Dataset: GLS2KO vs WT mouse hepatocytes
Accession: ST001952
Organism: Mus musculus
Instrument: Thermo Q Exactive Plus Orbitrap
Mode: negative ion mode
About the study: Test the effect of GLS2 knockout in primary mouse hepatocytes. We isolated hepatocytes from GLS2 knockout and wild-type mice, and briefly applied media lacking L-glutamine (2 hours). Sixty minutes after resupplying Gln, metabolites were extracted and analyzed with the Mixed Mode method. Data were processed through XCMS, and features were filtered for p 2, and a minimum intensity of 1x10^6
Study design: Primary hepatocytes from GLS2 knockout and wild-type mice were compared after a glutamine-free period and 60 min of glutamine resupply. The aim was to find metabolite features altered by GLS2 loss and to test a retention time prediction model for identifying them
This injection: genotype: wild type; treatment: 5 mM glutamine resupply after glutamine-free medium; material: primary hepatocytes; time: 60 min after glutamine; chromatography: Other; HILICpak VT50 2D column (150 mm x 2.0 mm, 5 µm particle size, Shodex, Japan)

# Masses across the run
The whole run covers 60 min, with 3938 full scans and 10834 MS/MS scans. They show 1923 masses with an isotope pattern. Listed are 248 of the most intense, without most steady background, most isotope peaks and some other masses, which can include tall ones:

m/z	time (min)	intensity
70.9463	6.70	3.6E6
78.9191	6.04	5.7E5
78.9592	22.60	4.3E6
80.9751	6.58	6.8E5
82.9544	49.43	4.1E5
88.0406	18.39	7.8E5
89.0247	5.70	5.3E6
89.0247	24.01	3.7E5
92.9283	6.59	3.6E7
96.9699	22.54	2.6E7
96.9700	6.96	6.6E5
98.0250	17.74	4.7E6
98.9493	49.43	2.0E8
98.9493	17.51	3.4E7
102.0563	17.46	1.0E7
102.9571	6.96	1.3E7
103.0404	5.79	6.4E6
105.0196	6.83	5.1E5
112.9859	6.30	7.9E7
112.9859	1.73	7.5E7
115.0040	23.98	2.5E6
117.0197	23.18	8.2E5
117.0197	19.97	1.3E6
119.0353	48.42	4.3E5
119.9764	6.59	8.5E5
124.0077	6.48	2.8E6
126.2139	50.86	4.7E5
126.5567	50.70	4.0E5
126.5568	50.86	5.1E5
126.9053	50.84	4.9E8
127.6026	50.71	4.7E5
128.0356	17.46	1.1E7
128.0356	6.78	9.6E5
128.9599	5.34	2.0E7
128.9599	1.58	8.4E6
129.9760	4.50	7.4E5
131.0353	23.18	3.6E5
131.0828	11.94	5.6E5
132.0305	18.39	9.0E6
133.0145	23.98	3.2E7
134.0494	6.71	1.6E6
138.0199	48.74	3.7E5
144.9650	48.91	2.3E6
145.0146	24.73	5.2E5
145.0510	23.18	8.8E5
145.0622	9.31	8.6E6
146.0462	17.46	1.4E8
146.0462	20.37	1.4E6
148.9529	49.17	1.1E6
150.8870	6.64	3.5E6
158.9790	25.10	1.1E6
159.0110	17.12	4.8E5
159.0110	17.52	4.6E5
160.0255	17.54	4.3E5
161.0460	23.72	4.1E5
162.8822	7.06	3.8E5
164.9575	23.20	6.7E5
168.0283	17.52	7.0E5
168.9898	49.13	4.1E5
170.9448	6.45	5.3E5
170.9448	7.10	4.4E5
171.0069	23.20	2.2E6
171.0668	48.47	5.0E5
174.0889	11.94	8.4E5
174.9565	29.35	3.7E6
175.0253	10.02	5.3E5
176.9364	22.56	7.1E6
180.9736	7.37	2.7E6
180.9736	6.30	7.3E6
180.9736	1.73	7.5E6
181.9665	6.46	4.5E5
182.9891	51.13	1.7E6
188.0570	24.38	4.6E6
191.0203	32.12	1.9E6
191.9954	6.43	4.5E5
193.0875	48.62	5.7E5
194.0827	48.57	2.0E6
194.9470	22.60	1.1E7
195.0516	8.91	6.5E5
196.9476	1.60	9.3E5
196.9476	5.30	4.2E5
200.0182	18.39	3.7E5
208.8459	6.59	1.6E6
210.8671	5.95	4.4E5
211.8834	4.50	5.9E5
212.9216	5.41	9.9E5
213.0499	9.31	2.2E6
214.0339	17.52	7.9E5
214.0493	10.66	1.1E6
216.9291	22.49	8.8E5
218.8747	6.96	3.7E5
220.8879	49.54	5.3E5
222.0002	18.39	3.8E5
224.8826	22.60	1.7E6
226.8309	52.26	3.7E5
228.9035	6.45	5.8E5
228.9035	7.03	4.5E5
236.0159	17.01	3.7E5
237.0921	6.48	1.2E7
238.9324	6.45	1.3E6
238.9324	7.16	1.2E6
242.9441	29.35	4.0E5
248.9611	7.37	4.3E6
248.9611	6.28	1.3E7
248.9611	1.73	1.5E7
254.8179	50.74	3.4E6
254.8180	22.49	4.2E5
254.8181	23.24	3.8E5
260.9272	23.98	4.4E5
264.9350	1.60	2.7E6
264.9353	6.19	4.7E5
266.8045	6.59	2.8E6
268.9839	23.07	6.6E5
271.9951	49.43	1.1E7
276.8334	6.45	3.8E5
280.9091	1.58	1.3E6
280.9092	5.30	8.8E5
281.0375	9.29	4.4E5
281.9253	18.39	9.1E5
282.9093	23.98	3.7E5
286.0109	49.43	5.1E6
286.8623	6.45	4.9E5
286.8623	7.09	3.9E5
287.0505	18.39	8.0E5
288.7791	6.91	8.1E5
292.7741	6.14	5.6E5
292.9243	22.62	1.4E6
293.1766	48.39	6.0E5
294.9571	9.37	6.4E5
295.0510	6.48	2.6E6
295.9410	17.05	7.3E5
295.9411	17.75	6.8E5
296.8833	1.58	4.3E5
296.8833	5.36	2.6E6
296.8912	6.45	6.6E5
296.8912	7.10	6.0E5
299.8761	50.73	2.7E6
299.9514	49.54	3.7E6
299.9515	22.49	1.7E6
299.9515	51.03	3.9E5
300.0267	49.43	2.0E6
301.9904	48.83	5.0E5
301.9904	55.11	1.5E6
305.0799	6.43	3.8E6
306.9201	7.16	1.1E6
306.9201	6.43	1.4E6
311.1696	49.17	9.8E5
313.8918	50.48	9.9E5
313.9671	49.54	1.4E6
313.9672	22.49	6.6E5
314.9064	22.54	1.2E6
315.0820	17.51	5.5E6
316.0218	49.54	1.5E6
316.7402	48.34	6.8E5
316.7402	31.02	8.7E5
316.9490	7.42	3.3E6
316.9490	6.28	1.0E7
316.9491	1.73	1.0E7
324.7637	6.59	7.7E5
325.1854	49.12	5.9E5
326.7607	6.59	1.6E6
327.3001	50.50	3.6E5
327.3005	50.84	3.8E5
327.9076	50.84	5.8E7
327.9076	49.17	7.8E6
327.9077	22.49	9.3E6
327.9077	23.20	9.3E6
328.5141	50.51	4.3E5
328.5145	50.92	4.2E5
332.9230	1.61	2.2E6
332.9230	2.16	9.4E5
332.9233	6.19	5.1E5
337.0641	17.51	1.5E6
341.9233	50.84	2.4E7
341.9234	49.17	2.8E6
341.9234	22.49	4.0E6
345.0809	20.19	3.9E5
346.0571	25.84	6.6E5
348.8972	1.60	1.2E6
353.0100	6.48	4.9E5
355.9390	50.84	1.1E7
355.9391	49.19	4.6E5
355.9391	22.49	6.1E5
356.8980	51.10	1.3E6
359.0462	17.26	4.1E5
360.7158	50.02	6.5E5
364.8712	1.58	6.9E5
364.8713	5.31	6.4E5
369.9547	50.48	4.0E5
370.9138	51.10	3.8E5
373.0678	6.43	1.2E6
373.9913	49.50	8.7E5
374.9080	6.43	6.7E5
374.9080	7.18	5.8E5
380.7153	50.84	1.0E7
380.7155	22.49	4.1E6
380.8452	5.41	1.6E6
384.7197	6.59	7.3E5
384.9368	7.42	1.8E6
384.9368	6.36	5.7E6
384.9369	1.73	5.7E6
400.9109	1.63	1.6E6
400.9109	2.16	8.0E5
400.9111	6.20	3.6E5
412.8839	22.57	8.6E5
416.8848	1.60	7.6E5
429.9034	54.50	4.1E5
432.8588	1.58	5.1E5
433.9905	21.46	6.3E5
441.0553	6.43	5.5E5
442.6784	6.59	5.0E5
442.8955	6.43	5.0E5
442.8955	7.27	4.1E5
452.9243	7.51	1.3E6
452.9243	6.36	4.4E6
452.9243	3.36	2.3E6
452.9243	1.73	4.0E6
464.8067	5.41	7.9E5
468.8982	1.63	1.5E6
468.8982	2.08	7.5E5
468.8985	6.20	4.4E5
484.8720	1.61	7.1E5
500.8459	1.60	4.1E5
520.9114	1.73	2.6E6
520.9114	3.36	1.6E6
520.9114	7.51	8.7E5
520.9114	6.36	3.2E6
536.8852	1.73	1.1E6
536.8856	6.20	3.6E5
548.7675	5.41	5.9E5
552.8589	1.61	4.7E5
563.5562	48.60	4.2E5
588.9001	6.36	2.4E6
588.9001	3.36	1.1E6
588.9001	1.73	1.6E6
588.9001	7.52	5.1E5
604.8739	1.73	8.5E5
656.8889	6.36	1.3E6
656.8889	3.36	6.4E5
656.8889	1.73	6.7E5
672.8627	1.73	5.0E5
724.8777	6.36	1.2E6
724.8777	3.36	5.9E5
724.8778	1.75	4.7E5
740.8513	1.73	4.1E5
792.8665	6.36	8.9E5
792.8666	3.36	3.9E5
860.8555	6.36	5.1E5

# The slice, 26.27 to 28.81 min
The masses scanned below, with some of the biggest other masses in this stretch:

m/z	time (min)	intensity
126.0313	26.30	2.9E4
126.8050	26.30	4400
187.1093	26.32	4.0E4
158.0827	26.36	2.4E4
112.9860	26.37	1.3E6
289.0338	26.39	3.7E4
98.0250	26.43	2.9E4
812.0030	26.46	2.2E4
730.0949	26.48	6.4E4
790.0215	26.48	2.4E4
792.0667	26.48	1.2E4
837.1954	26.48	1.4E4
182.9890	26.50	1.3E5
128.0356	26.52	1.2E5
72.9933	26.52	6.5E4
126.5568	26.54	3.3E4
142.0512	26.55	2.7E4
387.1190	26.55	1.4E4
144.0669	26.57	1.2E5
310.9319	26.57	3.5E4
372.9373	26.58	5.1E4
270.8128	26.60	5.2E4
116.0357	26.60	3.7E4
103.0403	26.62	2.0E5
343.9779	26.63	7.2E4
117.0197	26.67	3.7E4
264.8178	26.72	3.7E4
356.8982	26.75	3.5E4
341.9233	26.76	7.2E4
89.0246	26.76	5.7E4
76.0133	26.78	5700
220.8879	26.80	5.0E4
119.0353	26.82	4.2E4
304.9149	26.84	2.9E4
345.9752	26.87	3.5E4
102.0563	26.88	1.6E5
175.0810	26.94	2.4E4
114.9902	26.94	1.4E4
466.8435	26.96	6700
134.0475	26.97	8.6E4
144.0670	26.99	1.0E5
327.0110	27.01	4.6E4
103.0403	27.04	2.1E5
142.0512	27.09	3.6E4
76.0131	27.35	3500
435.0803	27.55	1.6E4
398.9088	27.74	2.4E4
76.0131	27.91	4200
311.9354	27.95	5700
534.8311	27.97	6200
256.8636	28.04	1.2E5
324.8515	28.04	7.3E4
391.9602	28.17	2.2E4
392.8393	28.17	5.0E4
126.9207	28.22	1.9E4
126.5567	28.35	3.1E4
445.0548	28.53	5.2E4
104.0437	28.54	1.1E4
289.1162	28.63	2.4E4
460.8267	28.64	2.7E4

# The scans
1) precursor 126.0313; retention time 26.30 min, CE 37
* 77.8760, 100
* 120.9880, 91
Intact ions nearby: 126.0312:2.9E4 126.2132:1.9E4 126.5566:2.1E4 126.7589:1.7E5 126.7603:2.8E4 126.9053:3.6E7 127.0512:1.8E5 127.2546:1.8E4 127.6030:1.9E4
Best ion formula, uncertain: C4H4N3O2-. This scan alone may not settle the call. Much of the strong signal is not assigned to this ion. The spectrum may be mixed.

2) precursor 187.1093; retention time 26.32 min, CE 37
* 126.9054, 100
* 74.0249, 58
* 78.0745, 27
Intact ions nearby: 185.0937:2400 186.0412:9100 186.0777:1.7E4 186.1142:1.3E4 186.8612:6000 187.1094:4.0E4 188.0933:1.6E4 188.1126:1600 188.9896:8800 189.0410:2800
Likely formula C8H16N2O3 ([M-H]-, ion C8H15N2O3-). Much of the strong signal is not assigned to this ion.

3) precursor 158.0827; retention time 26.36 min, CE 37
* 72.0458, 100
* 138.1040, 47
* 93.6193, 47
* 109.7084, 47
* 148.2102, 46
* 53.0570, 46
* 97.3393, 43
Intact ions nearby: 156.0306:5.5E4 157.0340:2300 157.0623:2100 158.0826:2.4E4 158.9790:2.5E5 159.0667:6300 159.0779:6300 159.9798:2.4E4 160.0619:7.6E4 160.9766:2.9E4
Likely formula C7H13NO3 ([M-H]-, ion C7H12NO3-). Much of the strong signal is not assigned to this ion.

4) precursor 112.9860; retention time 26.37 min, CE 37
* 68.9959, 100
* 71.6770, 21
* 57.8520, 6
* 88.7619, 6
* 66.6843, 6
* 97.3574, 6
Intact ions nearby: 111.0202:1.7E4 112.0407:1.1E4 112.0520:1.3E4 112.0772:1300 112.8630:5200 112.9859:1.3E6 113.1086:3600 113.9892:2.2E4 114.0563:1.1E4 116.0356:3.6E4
[M-H]- of C2HF3O2, probably Trifluoroacetic acid, O=C(O)C(F)(F)F. This scan alone may not settle the call. Confidence 0.77.
Chance of each structure for C2HF3O2 [M-H]-:
Trifluoroacetic acid, O=C(O)C(F)(F)F: 77%
other: 23%
Fragment ions:
68.9959: CF3- (loss of CO2)

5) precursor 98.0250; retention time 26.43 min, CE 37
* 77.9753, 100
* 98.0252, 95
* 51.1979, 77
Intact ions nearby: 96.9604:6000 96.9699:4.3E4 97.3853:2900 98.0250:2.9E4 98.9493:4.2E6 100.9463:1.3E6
Ion formula C4H4NO2-; adduct and structure open. This scan alone may not settle the call. Much of the strong signal is not assigned to this ion.

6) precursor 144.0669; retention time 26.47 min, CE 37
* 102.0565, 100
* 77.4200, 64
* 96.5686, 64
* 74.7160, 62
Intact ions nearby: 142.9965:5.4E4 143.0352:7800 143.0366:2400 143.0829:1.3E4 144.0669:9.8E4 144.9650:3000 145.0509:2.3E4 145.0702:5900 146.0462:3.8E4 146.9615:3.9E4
Ion formula C6H10NO3-; adduct and structure open. This scan alone may not settle the call. Much of the strong signal is not assigned to this ion.

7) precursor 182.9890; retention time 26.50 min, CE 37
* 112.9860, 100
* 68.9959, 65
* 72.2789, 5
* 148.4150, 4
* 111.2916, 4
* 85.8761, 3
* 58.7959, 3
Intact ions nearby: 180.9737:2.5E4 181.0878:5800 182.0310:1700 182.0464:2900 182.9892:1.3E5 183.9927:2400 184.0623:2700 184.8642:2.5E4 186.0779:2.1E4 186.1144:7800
Ion formula C3HF6O2-; adduct and structure open. Confidence 0.95.
Fragment ions:
112.9860: C2F3O2- (loss of CHF3)
68.9959: CF3-

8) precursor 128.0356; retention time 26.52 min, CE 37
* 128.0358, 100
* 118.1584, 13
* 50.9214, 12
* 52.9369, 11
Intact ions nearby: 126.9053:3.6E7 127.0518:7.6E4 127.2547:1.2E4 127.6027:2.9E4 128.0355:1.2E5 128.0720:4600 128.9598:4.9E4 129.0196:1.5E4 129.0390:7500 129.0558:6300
Best ion formula, uncertain: C5H6NO3-.

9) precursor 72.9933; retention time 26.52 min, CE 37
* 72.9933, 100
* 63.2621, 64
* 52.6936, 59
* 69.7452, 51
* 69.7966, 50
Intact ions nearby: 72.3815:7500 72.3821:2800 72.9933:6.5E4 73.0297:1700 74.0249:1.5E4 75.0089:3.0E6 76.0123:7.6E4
Best ion formula, uncertain: C2HO3-. May be an in-source fragment.

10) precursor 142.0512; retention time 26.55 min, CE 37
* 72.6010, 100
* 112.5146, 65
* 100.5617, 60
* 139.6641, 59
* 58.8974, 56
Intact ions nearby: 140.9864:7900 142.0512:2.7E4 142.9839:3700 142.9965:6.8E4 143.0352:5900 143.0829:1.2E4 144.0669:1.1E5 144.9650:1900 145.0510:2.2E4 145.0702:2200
Best ion formula, uncertain: C6H8NO3-. Another ion of the same compound would help confirm this. Much of the strong signal is not assigned to this ion.

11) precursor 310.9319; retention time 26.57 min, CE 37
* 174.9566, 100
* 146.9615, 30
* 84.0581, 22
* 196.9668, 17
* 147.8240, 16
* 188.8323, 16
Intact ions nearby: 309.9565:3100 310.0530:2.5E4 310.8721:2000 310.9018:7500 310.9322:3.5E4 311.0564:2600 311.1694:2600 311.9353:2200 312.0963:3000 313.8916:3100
Likely inorganic or metal-containing ion. Confidence 0.65.

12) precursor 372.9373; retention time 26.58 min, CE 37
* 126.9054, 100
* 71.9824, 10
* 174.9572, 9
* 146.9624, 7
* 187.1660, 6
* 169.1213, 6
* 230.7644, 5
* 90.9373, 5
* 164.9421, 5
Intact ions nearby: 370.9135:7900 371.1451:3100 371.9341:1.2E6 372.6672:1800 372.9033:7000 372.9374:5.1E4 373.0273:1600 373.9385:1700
Likely inorganic or metal-containing ion. Confidence 0.80.

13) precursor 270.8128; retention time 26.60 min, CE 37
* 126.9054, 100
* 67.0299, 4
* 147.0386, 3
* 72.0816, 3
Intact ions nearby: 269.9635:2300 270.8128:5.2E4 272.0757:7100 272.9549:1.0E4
Likely inorganic or metal-containing ion. Confidence 0.65.

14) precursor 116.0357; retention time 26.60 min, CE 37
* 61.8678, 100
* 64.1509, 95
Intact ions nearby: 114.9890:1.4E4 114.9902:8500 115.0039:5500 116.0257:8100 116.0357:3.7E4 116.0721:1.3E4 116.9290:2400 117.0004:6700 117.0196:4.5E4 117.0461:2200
Best ion formula, uncertain: C4H6NO3-. This scan alone may not settle the call. Much of the strong signal is not assigned to this ion.

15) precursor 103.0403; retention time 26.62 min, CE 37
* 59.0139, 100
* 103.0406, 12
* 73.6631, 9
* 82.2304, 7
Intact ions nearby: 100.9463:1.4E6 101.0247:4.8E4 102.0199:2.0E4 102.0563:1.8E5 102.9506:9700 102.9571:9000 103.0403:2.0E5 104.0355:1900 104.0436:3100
Ion formula C4H7O3-; adduct and structure open. This scan alone may not settle the call. Confidence 0.98.
Fragment ions:
103.0406: C4H7O3- (precursor)
59.0139: C2H3O2- (loss of C2H4O)

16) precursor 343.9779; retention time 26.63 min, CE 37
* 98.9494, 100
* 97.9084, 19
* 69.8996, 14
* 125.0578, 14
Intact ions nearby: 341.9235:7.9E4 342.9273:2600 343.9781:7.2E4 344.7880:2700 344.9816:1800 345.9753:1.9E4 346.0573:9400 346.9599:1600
Likely inorganic or metal-containing ion. Confidence 0.65.

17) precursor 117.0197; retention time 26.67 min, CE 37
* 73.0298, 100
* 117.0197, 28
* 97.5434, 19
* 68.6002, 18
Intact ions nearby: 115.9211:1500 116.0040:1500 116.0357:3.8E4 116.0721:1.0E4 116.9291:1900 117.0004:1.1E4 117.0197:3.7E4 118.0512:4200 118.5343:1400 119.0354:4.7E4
Ion formula C4H5O4-; adduct and structure open. This scan alone may not settle the call. Confidence 0.96.
Fragment ions:
117.0197: C4H5O4- (precursor)
73.0298: C3H5O2- (loss of CO2)

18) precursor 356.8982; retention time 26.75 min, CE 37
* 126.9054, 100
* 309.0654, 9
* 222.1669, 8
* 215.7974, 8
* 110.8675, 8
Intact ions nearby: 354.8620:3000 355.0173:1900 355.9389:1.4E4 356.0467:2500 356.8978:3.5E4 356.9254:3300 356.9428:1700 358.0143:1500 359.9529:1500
Likely inorganic or metal-containing ion. Confidence 0.65.

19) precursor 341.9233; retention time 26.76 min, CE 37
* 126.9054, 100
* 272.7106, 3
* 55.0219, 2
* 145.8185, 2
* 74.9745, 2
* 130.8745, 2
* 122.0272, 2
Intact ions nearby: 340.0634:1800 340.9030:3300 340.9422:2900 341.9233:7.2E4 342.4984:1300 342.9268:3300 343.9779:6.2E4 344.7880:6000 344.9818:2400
Likely inorganic or metal-containing ion. Confidence 0.65.

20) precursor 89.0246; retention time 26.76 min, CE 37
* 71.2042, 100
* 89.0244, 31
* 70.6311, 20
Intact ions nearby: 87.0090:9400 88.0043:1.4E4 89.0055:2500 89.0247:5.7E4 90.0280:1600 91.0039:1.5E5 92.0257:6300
Ion formula C3H5O3-; adduct and structure open. This scan alone may not settle the call. Much of the strong signal is not assigned to this ion.

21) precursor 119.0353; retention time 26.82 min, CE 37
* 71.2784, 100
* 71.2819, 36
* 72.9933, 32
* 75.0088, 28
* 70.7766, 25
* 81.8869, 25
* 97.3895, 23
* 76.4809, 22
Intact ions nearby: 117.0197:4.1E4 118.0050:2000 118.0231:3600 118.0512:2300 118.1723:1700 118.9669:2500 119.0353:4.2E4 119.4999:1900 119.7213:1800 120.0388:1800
Ion formula C4H7O4-; adduct and structure open. Much of the strong signal is not assigned to this ion.

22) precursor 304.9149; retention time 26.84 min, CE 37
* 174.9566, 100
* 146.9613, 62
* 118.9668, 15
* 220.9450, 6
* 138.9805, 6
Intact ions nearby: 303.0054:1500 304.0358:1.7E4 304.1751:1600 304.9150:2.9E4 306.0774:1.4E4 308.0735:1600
Likely inorganic or metal-containing ion. Confidence 0.80.

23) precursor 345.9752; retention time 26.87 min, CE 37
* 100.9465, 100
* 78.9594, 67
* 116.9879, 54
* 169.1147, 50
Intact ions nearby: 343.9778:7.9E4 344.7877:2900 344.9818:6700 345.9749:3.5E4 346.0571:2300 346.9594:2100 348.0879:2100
Likely inorganic or metal-containing ion. Confidence 0.65.

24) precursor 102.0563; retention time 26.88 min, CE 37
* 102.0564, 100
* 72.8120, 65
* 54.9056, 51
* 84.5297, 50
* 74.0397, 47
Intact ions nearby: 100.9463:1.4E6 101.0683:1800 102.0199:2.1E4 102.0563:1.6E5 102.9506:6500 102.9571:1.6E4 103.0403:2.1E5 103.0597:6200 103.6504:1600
Best ion formula, uncertain: C4H8NO2-. May be an in-source fragment. Much of the strong signal is not assigned to this ion.

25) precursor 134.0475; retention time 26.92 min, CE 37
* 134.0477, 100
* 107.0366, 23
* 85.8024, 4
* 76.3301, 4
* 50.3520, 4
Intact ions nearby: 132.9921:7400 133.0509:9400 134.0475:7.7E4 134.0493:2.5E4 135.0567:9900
[M-H]- of C5H5N5; best candidate, uncertain: Adenine, Nc1nc[nH]c2ncnc1-2. This scan alone may not settle the call. Confidence 0.55.
Chance of each structure for C5H5N5 [M-H]-:
Adenine, Nc1nc[nH]c2ncnc1-2: 55%
1H-Pyrazolo[3,4-d]pyrimidin-4-amine, Nc1ncnc2[nH]ncc12: 15%
other: 30%
Fragment ions:
134.0477: C5H4N5- (precursor)
107.0366: C4H3N4- (loss of HCN)

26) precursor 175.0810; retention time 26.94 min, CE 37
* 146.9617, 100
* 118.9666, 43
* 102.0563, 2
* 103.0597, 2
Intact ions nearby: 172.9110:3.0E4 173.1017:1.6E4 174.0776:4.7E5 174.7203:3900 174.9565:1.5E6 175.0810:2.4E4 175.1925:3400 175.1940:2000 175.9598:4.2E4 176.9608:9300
Likely inorganic or metal-containing ion. Confidence 0.80. The spectrum may be mixed.

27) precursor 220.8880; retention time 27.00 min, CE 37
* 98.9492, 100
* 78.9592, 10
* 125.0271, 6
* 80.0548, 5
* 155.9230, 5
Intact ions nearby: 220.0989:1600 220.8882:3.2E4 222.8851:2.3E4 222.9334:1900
Likely inorganic or metal-containing ion. Confidence 0.65.

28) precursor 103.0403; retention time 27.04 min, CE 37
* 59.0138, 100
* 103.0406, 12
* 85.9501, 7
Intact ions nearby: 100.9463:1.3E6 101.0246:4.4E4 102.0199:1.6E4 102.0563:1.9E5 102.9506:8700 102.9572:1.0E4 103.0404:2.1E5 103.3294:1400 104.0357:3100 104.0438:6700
Ion formula C4H7O3-; adduct and structure open. This scan alone may not settle the call. Confidence 0.96.
Fragment ions:
103.0406: C4H7O3- (precursor)
59.0138: C2H3O2- (loss of C2H4O)

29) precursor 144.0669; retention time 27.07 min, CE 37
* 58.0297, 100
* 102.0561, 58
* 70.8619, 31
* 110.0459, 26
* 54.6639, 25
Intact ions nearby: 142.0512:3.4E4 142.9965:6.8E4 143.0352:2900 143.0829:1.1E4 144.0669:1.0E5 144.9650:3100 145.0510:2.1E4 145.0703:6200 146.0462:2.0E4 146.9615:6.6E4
[M-H]- of C6H11NO3; a weak lead is 4-acetamidobutanoate, CC(=O)NCCCC(=O)O or something close to it. Confidence 0.51.
Chance of each structure for C6H11NO3 [M-H]-:
4-acetamidobutanoate, CC(=O)NCCCC(=O)O: 43%
2-acetamidobutanoic acid, CCC(NC(C)=O)C(=O)O: 22%
other: 35%
Fragment ions:
102.0561: C4H8NO2- (loss of C2H2O)
58.0297: C2H4NO- (loss of C4H6O2)

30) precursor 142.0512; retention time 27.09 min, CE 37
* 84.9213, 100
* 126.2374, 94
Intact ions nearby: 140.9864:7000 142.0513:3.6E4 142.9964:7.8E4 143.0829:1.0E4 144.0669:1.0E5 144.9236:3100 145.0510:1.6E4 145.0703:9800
Best ion formula, uncertain: C6H8NO3-. Another ion of the same compound would help confirm this. Much of the strong signal is not assigned to this ion.

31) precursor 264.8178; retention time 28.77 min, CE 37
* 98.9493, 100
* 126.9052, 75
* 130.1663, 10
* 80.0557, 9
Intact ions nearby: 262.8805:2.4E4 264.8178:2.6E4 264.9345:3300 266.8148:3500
Likely inorganic or metal-containing ion. Confidence 0.65.

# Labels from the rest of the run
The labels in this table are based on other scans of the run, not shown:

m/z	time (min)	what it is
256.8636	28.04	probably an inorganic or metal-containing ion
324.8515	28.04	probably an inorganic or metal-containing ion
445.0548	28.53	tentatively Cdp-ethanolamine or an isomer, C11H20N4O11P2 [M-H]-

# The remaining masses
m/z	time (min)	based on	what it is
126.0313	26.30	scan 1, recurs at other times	tentatively C4H4N3O2- (the spectrum may be mixed) (perhaps background, or a peak's tail)
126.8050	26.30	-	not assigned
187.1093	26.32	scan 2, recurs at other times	probably C8H16N2O3 [M-H]- (the spectrum may be mixed) (perhaps background, or a peak's tail)
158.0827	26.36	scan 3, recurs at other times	probably C7H13NO3 [M-H]- (the spectrum may be mixed) (perhaps background, or a peak's tail)
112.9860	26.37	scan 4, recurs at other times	likely Trifluoroacetic acid, C2HF3O2 [M-H]-, usually a lab contaminant (perhaps background, or a peak's tail)
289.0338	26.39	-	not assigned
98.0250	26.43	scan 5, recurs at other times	probably C4H4NO2- (the spectrum may be mixed) (perhaps background, or a peak's tail)
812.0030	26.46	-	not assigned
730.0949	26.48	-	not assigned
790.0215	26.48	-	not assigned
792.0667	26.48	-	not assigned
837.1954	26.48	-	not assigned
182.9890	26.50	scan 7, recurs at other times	C3HF6O2- (perhaps background, or a peak's tail)
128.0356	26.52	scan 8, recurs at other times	tentatively C5H6NO3- (perhaps background, or a peak's tail)
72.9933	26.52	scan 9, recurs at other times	tentatively C2HO3- (perhaps background, or a peak's tail)
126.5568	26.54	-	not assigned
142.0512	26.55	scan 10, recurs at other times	tentatively C6H8NO3- (the spectrum may be mixed) (perhaps background, or a peak's tail)
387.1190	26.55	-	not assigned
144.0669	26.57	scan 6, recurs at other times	probably C6H10NO3- (the spectrum may be mixed) (perhaps background, or a peak's tail)
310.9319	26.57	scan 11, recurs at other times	probably an inorganic or metal-containing ion (perhaps background, or a peak's tail)
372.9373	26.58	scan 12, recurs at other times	probably an inorganic or metal-containing ion (perhaps background, or a peak's tail)
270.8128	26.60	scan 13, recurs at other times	probably an inorganic or metal-containing ion (perhaps background, or a peak's tail)
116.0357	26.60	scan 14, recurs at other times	tentatively C4H6NO3- (the spectrum may be mixed) (perhaps background, or a peak's tail)
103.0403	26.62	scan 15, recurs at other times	probably C4H7O3- (perhaps background, or a peak's tail)
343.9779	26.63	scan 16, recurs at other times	probably an inorganic or metal-containing ion (perhaps background, or a peak's tail)
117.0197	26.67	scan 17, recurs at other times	probably C4H5O4- (perhaps background, or a peak's tail)
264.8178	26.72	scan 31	probably an inorganic or metal-containing ion
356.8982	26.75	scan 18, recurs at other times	probably an inorganic or metal-containing ion (perhaps background, or a peak's tail)
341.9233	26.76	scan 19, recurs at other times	probably an inorganic or metal-containing ion (perhaps background, or a peak's tail)
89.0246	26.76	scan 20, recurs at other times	probably C3H5O3- (the spectrum may be mixed) (perhaps background, or a peak's tail)
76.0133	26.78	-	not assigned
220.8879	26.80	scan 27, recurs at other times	probably an inorganic or metal-containing ion (perhaps background, or a peak's tail)
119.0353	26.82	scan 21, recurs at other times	probably C4H7O4- (the spectrum may be mixed) (perhaps background, or a peak's tail)
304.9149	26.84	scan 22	probably an inorganic or metal-containing ion
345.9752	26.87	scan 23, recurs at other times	probably an inorganic or metal-containing ion (perhaps background, or a peak's tail)
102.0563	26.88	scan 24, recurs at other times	tentatively C4H8NO2- (the spectrum may be mixed) (perhaps background, or a peak's tail)
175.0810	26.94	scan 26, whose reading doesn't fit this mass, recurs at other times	not assigned (perhaps background, or a peak's tail)
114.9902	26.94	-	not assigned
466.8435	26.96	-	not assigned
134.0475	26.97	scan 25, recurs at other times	tentatively Adenine, C5H5N5 [M-H]- (perhaps background, or a peak's tail)
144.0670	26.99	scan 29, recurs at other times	tentatively 4-acetamidobutanoate or an isomer, C6H11NO3 [M-H]- (perhaps background, or a peak's tail)
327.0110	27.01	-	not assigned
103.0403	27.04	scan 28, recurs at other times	probably C4H7O3- (perhaps background, or a peak's tail)
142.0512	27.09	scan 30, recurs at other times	tentatively C6H8NO3- (the spectrum may be mixed) (perhaps background, or a peak's tail)
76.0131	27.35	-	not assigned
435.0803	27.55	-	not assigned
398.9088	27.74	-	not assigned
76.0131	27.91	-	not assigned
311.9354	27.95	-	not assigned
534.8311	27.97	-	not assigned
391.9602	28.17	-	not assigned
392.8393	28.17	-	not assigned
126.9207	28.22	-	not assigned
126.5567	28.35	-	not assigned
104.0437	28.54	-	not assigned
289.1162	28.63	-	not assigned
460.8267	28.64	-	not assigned